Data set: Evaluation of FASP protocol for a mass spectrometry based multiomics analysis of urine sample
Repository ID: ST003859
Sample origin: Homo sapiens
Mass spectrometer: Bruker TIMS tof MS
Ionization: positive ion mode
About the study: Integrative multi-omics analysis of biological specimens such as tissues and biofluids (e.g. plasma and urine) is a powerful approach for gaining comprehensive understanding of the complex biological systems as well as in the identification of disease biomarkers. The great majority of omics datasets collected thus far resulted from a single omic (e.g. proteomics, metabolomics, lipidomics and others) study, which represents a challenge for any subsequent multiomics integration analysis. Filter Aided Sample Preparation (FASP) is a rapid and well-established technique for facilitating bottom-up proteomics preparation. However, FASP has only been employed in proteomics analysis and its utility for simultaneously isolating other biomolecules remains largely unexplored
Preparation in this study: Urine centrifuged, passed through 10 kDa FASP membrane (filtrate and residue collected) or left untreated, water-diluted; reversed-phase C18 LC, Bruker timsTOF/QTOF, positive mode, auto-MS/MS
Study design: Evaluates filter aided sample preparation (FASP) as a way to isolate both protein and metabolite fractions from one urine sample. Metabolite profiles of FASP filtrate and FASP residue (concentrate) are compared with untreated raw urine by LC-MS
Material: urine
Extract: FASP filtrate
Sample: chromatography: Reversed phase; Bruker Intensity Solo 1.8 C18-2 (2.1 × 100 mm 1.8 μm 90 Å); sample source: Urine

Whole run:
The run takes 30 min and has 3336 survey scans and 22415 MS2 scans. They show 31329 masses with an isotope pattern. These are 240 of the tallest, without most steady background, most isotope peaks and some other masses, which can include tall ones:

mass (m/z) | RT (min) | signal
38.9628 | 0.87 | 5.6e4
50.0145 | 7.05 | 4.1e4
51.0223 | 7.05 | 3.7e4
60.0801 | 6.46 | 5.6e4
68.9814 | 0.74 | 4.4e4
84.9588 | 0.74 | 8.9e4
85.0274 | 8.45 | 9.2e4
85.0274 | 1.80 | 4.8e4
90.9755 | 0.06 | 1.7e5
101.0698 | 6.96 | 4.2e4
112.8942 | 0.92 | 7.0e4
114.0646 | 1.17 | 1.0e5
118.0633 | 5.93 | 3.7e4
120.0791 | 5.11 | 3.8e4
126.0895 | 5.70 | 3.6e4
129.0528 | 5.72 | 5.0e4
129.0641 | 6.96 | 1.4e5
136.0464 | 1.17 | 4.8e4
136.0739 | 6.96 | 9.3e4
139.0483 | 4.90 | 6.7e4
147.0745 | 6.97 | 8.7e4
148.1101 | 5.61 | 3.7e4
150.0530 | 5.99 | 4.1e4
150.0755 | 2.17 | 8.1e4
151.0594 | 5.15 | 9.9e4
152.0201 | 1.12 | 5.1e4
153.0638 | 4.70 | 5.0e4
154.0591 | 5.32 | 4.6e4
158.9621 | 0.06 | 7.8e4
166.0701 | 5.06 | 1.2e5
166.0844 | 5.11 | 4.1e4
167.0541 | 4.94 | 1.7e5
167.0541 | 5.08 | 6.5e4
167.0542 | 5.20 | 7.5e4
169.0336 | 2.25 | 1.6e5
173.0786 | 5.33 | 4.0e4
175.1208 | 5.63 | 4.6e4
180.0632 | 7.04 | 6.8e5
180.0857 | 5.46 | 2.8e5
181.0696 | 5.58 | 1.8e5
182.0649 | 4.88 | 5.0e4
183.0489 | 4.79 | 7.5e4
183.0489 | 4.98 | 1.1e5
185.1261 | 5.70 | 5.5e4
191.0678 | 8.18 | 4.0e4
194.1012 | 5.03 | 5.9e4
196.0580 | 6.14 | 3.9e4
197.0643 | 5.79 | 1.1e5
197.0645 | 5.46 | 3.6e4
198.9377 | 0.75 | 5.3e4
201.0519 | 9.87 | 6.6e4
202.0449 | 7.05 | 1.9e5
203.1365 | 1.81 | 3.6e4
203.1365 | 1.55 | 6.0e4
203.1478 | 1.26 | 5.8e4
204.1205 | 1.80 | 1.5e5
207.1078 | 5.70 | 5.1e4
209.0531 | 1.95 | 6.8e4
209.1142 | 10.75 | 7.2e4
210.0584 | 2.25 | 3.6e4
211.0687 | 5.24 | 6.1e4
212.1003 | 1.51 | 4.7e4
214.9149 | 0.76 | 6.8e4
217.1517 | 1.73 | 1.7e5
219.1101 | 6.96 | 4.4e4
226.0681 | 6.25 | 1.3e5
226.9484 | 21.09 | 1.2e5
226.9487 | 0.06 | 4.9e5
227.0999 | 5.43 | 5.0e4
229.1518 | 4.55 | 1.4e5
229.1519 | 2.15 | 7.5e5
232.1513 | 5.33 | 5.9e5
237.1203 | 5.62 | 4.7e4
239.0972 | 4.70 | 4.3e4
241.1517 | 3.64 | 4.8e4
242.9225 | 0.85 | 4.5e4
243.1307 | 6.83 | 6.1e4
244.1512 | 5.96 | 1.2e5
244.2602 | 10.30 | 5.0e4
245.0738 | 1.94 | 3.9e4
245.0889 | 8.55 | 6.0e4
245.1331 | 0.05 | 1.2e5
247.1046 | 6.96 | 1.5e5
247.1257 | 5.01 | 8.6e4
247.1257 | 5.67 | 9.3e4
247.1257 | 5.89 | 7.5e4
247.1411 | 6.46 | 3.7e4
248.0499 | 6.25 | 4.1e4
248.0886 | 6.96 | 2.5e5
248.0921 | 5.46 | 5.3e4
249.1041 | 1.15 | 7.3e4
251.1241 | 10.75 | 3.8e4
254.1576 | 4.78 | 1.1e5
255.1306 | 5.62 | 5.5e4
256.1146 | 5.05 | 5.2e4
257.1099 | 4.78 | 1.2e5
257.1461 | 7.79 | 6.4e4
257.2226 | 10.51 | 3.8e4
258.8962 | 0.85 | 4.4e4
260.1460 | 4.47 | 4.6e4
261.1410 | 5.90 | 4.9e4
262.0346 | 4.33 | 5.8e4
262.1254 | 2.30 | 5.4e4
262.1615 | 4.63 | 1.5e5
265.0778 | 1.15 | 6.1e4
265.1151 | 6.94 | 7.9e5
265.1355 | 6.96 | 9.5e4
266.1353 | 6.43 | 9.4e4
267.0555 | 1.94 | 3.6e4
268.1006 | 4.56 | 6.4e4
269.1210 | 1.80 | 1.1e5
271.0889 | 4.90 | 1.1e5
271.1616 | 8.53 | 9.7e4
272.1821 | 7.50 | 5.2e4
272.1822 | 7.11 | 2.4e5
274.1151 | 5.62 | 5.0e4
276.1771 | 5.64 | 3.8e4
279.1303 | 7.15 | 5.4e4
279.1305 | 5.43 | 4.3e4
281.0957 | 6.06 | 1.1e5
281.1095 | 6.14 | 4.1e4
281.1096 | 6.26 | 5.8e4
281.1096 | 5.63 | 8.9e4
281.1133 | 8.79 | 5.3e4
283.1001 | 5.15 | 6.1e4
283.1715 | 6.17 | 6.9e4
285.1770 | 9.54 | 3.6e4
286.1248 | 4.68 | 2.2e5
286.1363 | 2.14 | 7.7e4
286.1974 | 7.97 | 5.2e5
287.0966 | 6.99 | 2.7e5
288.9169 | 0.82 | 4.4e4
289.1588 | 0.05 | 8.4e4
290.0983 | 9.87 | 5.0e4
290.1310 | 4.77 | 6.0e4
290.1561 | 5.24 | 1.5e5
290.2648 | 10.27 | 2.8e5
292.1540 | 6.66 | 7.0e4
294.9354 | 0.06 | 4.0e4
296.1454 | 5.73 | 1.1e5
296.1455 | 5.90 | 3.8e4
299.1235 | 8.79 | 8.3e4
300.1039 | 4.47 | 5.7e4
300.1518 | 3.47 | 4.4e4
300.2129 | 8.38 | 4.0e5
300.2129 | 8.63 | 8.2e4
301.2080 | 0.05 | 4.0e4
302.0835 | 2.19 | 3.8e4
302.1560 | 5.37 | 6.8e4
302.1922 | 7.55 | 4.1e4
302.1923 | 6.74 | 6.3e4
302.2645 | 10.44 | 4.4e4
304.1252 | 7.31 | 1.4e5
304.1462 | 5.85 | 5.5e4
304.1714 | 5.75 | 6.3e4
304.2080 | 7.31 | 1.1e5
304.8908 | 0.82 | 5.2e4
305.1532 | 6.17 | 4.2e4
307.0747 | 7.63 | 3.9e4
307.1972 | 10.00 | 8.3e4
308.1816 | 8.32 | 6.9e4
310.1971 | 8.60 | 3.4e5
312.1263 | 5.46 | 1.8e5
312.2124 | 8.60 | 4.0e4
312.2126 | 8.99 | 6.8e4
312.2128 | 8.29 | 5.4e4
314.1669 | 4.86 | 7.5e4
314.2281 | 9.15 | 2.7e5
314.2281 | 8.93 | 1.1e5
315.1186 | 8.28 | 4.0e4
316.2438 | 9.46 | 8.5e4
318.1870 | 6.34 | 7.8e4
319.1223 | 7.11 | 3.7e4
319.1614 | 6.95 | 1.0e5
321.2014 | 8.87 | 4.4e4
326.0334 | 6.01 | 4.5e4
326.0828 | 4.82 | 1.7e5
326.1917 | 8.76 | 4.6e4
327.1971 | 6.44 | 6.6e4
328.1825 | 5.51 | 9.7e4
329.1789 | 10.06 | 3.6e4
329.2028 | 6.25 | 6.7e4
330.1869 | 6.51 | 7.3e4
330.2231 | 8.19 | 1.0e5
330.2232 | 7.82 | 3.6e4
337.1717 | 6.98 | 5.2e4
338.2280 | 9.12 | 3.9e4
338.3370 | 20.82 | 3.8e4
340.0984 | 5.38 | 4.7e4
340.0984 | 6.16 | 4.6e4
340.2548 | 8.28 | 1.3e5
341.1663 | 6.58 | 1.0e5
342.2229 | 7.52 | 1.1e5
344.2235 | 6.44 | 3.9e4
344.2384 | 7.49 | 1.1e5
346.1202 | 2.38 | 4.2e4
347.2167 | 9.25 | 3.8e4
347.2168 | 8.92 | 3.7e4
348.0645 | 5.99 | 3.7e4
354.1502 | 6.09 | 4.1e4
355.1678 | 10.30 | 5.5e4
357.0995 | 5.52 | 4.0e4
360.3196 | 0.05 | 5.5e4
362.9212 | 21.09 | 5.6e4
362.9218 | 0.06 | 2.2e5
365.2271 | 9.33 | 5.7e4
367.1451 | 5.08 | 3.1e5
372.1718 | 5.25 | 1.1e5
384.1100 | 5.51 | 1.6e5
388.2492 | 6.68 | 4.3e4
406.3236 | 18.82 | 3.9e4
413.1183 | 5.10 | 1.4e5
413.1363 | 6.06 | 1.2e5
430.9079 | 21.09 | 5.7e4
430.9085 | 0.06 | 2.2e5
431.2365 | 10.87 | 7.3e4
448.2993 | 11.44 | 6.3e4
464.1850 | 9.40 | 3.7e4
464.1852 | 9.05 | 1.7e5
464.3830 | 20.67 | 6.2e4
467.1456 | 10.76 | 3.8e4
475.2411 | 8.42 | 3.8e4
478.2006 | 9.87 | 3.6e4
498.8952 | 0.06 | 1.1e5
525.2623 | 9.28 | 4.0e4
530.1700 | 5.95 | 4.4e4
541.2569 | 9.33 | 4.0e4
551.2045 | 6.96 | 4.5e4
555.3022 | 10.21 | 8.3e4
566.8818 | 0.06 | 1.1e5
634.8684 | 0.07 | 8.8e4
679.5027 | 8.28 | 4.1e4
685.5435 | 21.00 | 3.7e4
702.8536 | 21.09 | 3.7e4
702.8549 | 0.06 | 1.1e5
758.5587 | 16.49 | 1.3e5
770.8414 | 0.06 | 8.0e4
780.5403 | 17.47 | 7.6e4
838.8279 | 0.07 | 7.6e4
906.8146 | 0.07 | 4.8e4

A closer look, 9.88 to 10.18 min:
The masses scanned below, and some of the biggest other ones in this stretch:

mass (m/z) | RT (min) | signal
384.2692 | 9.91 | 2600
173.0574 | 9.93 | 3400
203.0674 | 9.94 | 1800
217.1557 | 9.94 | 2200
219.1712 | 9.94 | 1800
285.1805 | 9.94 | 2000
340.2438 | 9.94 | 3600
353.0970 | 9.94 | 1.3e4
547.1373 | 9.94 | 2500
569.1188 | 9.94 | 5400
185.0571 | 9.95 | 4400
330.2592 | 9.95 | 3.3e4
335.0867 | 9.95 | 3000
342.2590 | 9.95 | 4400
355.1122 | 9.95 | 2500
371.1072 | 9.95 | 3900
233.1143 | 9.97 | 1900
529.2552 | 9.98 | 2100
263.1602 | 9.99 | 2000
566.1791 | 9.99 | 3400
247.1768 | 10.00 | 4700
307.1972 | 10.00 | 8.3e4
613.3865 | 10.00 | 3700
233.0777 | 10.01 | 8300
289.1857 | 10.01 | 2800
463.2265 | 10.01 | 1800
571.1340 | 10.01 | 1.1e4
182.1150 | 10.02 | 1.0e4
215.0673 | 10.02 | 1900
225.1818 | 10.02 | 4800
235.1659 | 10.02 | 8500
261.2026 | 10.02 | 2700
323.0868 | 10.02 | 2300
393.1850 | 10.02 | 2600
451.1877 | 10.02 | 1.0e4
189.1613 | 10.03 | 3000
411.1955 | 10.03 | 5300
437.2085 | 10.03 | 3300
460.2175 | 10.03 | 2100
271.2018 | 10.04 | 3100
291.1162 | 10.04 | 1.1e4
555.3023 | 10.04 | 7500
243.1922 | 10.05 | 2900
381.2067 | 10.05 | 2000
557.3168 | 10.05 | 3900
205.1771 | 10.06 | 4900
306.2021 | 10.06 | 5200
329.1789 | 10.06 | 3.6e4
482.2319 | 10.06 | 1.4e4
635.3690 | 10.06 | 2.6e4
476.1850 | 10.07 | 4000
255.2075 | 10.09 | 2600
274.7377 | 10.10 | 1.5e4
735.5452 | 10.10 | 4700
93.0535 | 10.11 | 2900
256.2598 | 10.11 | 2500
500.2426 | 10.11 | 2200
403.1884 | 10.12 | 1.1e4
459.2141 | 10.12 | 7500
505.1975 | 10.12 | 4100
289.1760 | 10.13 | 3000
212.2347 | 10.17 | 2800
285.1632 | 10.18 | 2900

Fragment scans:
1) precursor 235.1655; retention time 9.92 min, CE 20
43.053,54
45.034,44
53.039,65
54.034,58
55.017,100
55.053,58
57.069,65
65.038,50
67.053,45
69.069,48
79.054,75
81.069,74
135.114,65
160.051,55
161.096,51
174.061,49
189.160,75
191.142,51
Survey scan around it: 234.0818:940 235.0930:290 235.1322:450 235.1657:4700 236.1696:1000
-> Ion formula probably C15H23O2+.
Fragment ions:
  191.142 C13H19O+ (C2H4O lost)
  161.096 C11H13O+ (C4H10O lost)
  135.114 C10H15+ (C5H8O2 lost)
  81.069 C6H9+ (C9H14O2 lost)
  79.054 C6H7+ (C9H16O2 lost)
  69.069 C5H9+ (C10H14O2 lost)
  67.053 C5H7+ (C10H16O2 lost)
  65.038 C5H5+ (C10H18O2 lost)
  57.069 C4H9+ (C11H14O2 lost)
  55.053 C4H7+ (C11H16O2 lost)
  55.017 C3H3O+ (C12H20O lost)
  53.039 C4H5+ (C11H18O2 lost)
  45.034 C2H5O+ (C13H18O lost)
  43.053 C3H7+ (C12H16O2 lost)

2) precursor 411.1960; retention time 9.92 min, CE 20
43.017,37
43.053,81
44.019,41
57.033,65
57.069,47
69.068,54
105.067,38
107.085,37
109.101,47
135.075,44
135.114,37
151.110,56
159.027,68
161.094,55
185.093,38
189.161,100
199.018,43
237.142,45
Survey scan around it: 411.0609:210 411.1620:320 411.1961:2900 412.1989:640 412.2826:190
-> Ion formula probably C21H31O8+. This scan alone may not settle the call.
Fragment ions:
  189.161 C14H21+
  185.093 C13H13O+
  161.094 C11H13O+
  159.027 C6H7O5+
  151.110 C10H15O+
  109.101 C8H13+
  107.085 C8H11+
  69.068 C5H9+
  57.069 C4H9+
  57.033 C3H5O+
  43.053 C3H7+
  43.017 C2H3O+

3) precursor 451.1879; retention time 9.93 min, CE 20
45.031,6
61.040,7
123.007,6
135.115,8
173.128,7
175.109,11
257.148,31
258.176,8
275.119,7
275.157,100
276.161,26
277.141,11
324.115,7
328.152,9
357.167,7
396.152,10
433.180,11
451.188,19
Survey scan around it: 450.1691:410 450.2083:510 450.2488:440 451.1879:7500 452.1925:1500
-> Ion formula probably C21H32NaO9+. This scan alone may not settle the call.
Fragment ions:
  451.188 precursor
  433.180 C21H30NaO8+ (H2O lost)
  275.157 C15H24NaO3+ (C6H8O6 lost)
  257.148 C15H22NaO2+ (C6H10O7 lost)
  45.031 C2H5O+

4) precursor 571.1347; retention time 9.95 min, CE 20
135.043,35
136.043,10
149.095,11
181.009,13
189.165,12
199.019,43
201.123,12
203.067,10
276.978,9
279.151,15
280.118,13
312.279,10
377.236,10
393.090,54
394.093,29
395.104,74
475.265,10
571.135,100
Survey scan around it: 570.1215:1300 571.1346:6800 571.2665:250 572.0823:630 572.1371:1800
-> Ion formula probably C26H28NaO13+. This scan alone may not settle the call.
Fragment ions:
  571.135 precursor
  395.104 C20H20NaO7+ (C6H8O6 lost)
  393.090 C20H18NaO7+ (C6H10O6 lost)
  276.978 C6H6NaO11+
  201.123 C12H18NaO+
  181.009 C6H6NaO5+
  149.095 C10H13O+

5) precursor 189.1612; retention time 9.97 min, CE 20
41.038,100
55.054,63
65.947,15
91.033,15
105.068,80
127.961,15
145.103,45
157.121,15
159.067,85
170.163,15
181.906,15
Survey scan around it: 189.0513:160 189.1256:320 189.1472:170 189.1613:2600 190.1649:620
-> Elutes with scan 2, whose fragments include this mass, so it may be a piece formed before the scan. Going by this scan only: Ion formula probably C14H21+. Possibly formed in the source.
Fragment ions:
  105.068 C8H9+ (C6H12 lost)
  55.054 C4H7+ (C10H14 lost)
  41.038 C3H5+ (C11H16 lost)

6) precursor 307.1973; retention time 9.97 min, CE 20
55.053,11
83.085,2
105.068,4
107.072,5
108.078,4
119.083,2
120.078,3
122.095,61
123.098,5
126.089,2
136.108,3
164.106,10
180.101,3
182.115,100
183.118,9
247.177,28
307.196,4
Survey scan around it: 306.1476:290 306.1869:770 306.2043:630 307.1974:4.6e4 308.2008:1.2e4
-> Ion formula probably C17H27N2O3+.
Fragment ions:
  247.177 C15H23N2O+ (C2H4O2 lost)
  182.115 C10H16NO2+ (C7H11NO lost)
  164.106 C10H14NO+ (C7H13NO2 lost)
  122.095 C8H12N+ (C9H15NO3 lost)
  105.068 C8H9+
  55.053 C4H7+

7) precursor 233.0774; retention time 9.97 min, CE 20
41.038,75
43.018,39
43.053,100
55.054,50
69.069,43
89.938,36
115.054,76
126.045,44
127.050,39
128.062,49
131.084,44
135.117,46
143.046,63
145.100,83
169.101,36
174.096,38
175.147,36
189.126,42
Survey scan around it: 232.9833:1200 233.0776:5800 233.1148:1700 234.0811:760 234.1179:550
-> Ion formula probably C11H14NaO4+. This scan alone may not settle the call.
Fragment ions:
  143.046 C8H8NaO+ (C3H6O3 lost)
  115.054 C9H7+
  69.069 C5H9+ (C6H5NaO4 lost)
  55.054 C4H7+ (C7H7NaO4 lost)
  43.053 C3H7+ (C8H7NaO4 lost)
  43.018 C2H3O+ (C9H11NaO3 lost)
  41.038 C3H5+ (C8H9NaO4 lost)

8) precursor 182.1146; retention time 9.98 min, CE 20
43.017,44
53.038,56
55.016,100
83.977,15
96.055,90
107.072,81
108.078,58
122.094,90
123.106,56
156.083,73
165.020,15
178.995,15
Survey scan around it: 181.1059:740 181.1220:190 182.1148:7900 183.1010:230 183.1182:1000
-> Elutes with scan 6, which has this ion among its fragments, so it may be a piece broken off in the ion source. From this scan alone: Ion formula probably C10H16NO2+. This scan alone may not settle the call.
Fragment ions:
  122.094 C8H12N+ (C2H4O2 lost)
  55.016 C3H3O+ (C7H13NO lost)
  53.038 C4H5+ (C6H11NO2 lost)
  43.017 C2H3O+ (C8H13NO lost)

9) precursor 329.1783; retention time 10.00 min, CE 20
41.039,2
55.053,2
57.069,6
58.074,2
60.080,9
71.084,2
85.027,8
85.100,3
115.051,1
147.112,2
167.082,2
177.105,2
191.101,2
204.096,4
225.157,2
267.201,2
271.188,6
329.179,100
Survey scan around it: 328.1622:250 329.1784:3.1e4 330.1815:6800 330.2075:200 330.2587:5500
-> By mass alone: 85.100 C6H13+, 71.084 C5H11+, 60.080 C3H10N+, 57.069 C4H9+, 55.053 C4H7+, 41.039 C3H5+.

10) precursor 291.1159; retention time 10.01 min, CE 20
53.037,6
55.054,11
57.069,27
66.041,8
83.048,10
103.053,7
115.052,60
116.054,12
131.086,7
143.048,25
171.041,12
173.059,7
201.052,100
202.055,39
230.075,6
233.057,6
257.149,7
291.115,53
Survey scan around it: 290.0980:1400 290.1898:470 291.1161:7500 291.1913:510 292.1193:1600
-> By mass alone: 57.069 C4H9+, 55.054 C4H7+.

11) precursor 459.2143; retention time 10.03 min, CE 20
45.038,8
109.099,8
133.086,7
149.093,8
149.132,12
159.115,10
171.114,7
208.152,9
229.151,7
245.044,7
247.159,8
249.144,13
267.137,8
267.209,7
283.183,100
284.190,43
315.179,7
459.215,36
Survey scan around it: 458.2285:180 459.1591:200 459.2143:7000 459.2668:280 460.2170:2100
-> Precursor loses C6H8O6 to 283.183. By mass alone: 149.132 C11H17+.

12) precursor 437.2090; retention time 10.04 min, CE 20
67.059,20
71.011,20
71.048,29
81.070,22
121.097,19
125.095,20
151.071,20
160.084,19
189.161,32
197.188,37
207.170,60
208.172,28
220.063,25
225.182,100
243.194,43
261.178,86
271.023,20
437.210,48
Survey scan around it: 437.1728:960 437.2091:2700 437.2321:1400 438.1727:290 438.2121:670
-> Precursor loses C6H8O6 to 261.178. By mass alone: 81.070 C6H9+, 71.011 C3H3O2+. Candidate ion formulas, none certain: C18H33N2O10+, score 0.17. The spectrum may be mixed.

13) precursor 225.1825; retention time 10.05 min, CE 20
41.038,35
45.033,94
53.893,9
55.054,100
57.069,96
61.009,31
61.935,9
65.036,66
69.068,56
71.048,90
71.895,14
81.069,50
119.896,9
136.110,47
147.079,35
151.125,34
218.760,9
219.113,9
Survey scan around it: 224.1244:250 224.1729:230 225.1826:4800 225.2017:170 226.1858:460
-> Ion formula probably C14H25O2+. This scan alone may not settle the call.
Fragment ions:
  81.069 C6H9+ (C8H16O2 lost)
  71.048 C4H7O+ (C10H18O lost)
  69.068 C5H9+ (C9H16O2 lost)
  57.069 C4H9+ (C10H16O2 lost)
  55.054 C4H7+ (C10H18O2 lost)
  45.033 C2H5O+ (C12H20O lost)
  41.038 C3H5+ (C11H20O2 lost)

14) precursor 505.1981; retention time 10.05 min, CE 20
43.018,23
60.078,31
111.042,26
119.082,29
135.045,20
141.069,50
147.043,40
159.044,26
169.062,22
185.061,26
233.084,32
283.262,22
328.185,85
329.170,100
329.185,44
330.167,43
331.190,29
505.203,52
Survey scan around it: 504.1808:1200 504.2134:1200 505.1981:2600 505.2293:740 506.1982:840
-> Ion formula probably C24H34NaO10+. Another ion of the same compound would help confirm this.
Fragment ions:
  505.203 precursor
  329.170 C18H26NaO4+ (C6H8O6 lost)
  169.062 C10H10NaO+
  159.044 C10H7O2+
  147.043 C9H7O2+
  43.018 C2H3O+

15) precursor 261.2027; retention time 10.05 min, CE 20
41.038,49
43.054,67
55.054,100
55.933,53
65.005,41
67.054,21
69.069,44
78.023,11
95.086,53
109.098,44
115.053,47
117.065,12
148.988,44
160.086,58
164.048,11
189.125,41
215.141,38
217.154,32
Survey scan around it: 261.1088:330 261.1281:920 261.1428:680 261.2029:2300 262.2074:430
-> By mass alone: 69.069 C5H9+, 55.054 C4H7+, 43.054 C3H7+, 41.038 C3H5+. Candidate ion formulas, none certain: C15H25N4+, score 0.12. The spectrum may be mixed.

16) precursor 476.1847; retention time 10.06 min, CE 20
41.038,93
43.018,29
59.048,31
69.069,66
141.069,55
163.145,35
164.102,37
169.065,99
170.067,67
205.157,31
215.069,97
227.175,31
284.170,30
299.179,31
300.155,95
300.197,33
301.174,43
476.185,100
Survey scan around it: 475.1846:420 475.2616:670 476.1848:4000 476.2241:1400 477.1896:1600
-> Precursor loses C6H8O6 to 300.155. By mass alone: 69.069 C5H9+, 59.048 C3H7O+, 43.018 C2H3O+, 41.038 C3H5+. Candidate ion formulas, none certain: C22H31NNaO9+, score 0.13.

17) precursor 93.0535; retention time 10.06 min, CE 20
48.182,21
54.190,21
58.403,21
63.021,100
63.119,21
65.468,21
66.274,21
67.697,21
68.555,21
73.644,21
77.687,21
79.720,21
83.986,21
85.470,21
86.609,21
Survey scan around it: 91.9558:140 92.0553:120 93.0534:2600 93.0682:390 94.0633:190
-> Ion formula probably C3H9O3+. This scan alone may not settle the call. Some main peaks are unassigned, so the spectrum may be mixed.

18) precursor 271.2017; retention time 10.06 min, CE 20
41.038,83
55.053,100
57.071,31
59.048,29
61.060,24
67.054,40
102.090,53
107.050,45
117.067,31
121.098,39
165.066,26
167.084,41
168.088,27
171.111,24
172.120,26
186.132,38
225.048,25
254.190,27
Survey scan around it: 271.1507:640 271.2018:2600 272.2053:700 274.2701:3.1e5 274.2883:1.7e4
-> By mass alone: 59.048 C3H7O+, 57.071 C4H9+, 55.053 C4H7+, 41.038 C3H5+. Candidate ion formulas, none certain: C14H27N2O3+, score 0.15.

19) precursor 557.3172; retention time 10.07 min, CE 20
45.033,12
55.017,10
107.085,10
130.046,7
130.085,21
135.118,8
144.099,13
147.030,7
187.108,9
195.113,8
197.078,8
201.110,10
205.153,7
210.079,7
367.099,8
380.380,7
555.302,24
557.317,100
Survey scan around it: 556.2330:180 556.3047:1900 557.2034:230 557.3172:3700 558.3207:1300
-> By mass alone: 55.017 C3H3O+, 45.033 C2H5O+.

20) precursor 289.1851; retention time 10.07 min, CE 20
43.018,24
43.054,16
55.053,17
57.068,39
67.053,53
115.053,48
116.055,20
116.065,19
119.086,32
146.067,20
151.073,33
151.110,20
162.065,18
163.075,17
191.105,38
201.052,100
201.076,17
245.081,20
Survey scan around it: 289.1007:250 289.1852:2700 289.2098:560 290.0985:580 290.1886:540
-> By mass alone: 57.068 C4H9+, 55.053 C4H7+, 43.054 C3H7+, 43.018 C2H3O+.

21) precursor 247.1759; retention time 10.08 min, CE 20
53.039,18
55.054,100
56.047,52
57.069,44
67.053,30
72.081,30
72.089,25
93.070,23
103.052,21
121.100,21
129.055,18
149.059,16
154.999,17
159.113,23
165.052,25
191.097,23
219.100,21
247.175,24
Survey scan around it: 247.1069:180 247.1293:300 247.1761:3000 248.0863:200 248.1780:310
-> Appears at about the same time as scan 6, whose fragments include this mass, so it may be a piece broken off in the ion source. From this scan alone: By mass alone: 72.081 C4H10N+, 57.069 C4H9+, 55.054 C4H7+, 53.039 C4H5+.

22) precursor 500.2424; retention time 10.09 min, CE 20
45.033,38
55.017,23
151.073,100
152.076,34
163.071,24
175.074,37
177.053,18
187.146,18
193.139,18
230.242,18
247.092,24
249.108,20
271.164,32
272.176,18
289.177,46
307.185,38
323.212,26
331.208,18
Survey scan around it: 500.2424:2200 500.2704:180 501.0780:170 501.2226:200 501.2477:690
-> Ion formula probably C24H38NO10+. This scan alone may not settle the call.
Fragment ions:
  331.208 C17H31O6+ (C7H7NO4 lost)
  289.177 C18H25O3+
  247.092 C14H15O4+
  187.146 C14H19+
  177.053 C10H9O3+
  175.074 C11H11O2+
  151.073 C9H11O2+
  55.017 C3H3O+
  45.033 C2H5O+

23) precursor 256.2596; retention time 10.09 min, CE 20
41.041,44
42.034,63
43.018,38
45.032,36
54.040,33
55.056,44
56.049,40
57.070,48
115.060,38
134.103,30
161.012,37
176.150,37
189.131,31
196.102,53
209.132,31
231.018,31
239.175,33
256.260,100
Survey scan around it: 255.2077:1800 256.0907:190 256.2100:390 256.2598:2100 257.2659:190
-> The ion is C16H34NO+. This scan alone may not settle the call. Some main peaks are unassigned, so the spectrum may be mixed.

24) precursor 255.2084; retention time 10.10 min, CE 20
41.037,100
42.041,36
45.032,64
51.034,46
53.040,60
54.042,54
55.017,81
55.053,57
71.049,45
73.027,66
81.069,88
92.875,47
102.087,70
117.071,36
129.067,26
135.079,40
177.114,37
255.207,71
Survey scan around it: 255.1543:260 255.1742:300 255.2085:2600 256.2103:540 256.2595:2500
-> By mass alone: 73.027 C3H5O2+, 55.053 C4H7+, 55.017 C3H3O+, 53.040 C4H5+, 45.032 C2H5O+, 41.037 C3H5+.

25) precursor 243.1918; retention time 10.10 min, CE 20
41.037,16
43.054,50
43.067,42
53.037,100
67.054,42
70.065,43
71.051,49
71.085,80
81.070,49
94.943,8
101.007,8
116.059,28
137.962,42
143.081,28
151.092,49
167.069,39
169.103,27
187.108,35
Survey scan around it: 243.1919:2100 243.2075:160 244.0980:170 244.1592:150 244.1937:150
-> By mass alone: 81.070 C6H9+, 70.065 C4H8N+, 43.054 C3H7+, 41.037 C3H5+.

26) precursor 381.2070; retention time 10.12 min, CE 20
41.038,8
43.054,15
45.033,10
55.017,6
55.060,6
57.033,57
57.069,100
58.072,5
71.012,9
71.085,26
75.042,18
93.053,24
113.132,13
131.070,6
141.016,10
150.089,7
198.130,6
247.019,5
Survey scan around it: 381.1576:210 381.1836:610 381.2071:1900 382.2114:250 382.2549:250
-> [M+H]+ of C21H30O6; best candidate, uncertain: CCCCCCCCCC(=CC1=C(C)C(=O)C(OC)=C(OC)C1=O)C(=O)O. The selected precursor is its M+2 isotope peak.

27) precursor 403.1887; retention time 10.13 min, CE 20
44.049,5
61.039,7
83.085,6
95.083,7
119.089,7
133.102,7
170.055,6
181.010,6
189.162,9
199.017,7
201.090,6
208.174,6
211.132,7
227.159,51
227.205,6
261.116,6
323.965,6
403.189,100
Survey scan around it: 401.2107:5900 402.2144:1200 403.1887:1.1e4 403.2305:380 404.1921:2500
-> Precursor loses C6H8O6 to 227.159. By mass alone: 83.085 C6H11+, 44.049 C2H6N+.

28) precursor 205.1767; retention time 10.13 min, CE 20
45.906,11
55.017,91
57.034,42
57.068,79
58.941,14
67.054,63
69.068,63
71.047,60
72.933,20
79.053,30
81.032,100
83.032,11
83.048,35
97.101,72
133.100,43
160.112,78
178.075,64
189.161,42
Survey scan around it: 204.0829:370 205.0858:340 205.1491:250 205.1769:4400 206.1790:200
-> Ion formula probably C11H25O3+. This scan alone may not settle the call.
Fragment ions:
  97.101 C7H13+
  83.048 C5H7O+
  79.053 C6H7+
  71.047 C4H7O+
  69.068 C5H9+
  67.054 C5H7+
  57.068 C4H9+ (C7H16O3 lost)
  57.034 C3H5O+
  55.017 C3H3O+

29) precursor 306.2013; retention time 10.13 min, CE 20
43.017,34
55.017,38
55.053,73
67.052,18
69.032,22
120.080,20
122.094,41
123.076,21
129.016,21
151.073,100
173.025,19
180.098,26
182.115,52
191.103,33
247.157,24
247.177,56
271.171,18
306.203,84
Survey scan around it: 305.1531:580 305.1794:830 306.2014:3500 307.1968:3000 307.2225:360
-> Ion formula probably C18H28NO3+. This scan alone may not settle the call.
Fragment ions:
  306.203 precursor
  271.171 C18H23O2+ (H2O + NH3 lost)
  182.115 C10H16NO2+ (C8H12O lost)
  151.073 C9H11O2+ (C9H17NO lost)
  122.094 C8H12N+ (C10H16O3 lost)
  120.080 C8H10N+ (C10H18O3 lost)
  69.032 C4H5O+
  55.053 C4H7+
  55.017 C3H3O+
  43.017 C2H3O+

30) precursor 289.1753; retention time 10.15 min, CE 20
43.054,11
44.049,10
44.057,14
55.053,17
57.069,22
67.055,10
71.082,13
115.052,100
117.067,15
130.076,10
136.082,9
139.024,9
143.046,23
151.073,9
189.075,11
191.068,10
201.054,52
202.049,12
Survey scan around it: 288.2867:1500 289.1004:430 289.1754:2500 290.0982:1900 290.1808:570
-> Ion formula probably C18H25O3+. This scan alone may not settle the call.
Fragment ions:
  191.068 C11H11O3+ (C7H14 lost)
  151.073 C9H11O2+ (C9H14O lost)
  117.067 C9H9+ (C9H16O3 lost)
  115.052 C9H7+ (C9H18O3 lost)
  67.055 C5H7+
  57.069 C4H9+
  55.053 C4H7+
  43.054 C3H7+

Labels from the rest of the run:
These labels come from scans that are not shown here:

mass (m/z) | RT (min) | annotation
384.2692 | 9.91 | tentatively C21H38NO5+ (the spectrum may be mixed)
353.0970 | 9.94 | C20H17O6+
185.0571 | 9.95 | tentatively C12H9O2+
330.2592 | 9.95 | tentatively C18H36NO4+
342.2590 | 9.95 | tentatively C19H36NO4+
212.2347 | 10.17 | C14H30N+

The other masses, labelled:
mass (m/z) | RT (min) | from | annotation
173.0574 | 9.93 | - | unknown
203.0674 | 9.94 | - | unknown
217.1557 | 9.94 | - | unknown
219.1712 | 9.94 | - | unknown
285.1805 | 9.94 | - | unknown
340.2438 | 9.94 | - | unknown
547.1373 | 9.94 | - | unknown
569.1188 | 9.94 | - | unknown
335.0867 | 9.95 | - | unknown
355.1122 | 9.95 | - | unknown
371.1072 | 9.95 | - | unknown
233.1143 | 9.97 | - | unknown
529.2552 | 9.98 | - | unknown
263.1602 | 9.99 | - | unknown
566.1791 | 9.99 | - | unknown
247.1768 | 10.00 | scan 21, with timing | probably an in-source fragment of the molecule that gives 307.1972 (tentatively C17H27N2O3+)
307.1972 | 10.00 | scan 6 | tentatively C17H27N2O3+
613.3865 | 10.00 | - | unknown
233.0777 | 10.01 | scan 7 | tentatively C11H14NaO4+
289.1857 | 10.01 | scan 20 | unknown
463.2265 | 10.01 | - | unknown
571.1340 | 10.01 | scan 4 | tentatively C26H28NaO13+
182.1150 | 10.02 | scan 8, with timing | C10H16NO2+, probably an in-source fragment of the molecule that gives 307.1972 (tentatively C17H27N2O3+)
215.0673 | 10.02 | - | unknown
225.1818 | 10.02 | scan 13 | tentatively C14H25O2+
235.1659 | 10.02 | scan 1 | tentatively C15H23O2+
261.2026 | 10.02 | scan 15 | unknown
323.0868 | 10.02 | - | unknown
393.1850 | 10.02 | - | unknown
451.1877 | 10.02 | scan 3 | tentatively C21H32NaO9+
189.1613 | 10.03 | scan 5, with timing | C14H21+, probably an in-source fragment of the molecule that gives 411.1955 (tentatively C21H31O8+)
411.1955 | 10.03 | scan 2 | tentatively C21H31O8+
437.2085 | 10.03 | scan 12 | unknown
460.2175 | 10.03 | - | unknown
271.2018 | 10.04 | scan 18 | unknown
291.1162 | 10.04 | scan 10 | unknown
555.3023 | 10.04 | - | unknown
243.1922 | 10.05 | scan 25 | unknown
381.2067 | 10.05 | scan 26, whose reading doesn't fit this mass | unknown
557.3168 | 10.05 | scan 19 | unknown
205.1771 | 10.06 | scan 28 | tentatively C11H25O3+
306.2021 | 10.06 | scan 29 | tentatively C18H28NO3+
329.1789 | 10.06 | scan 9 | unknown
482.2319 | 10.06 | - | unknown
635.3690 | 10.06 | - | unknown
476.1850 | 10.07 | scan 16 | unknown
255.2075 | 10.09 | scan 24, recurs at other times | unknown (perhaps background, or a peak's tail)
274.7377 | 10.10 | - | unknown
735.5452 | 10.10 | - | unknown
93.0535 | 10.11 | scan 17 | tentatively C3H9O3+ (the spectrum may be mixed)
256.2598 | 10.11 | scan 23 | probably C16H34NO+ (the spectrum may be mixed)
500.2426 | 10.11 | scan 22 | tentatively C24H38NO10+
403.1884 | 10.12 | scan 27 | unknown
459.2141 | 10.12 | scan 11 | unknown
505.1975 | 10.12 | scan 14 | tentatively C24H34NaO10+
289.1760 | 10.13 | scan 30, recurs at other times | tentatively C18H25O3+ (perhaps background, or a peak's tail)
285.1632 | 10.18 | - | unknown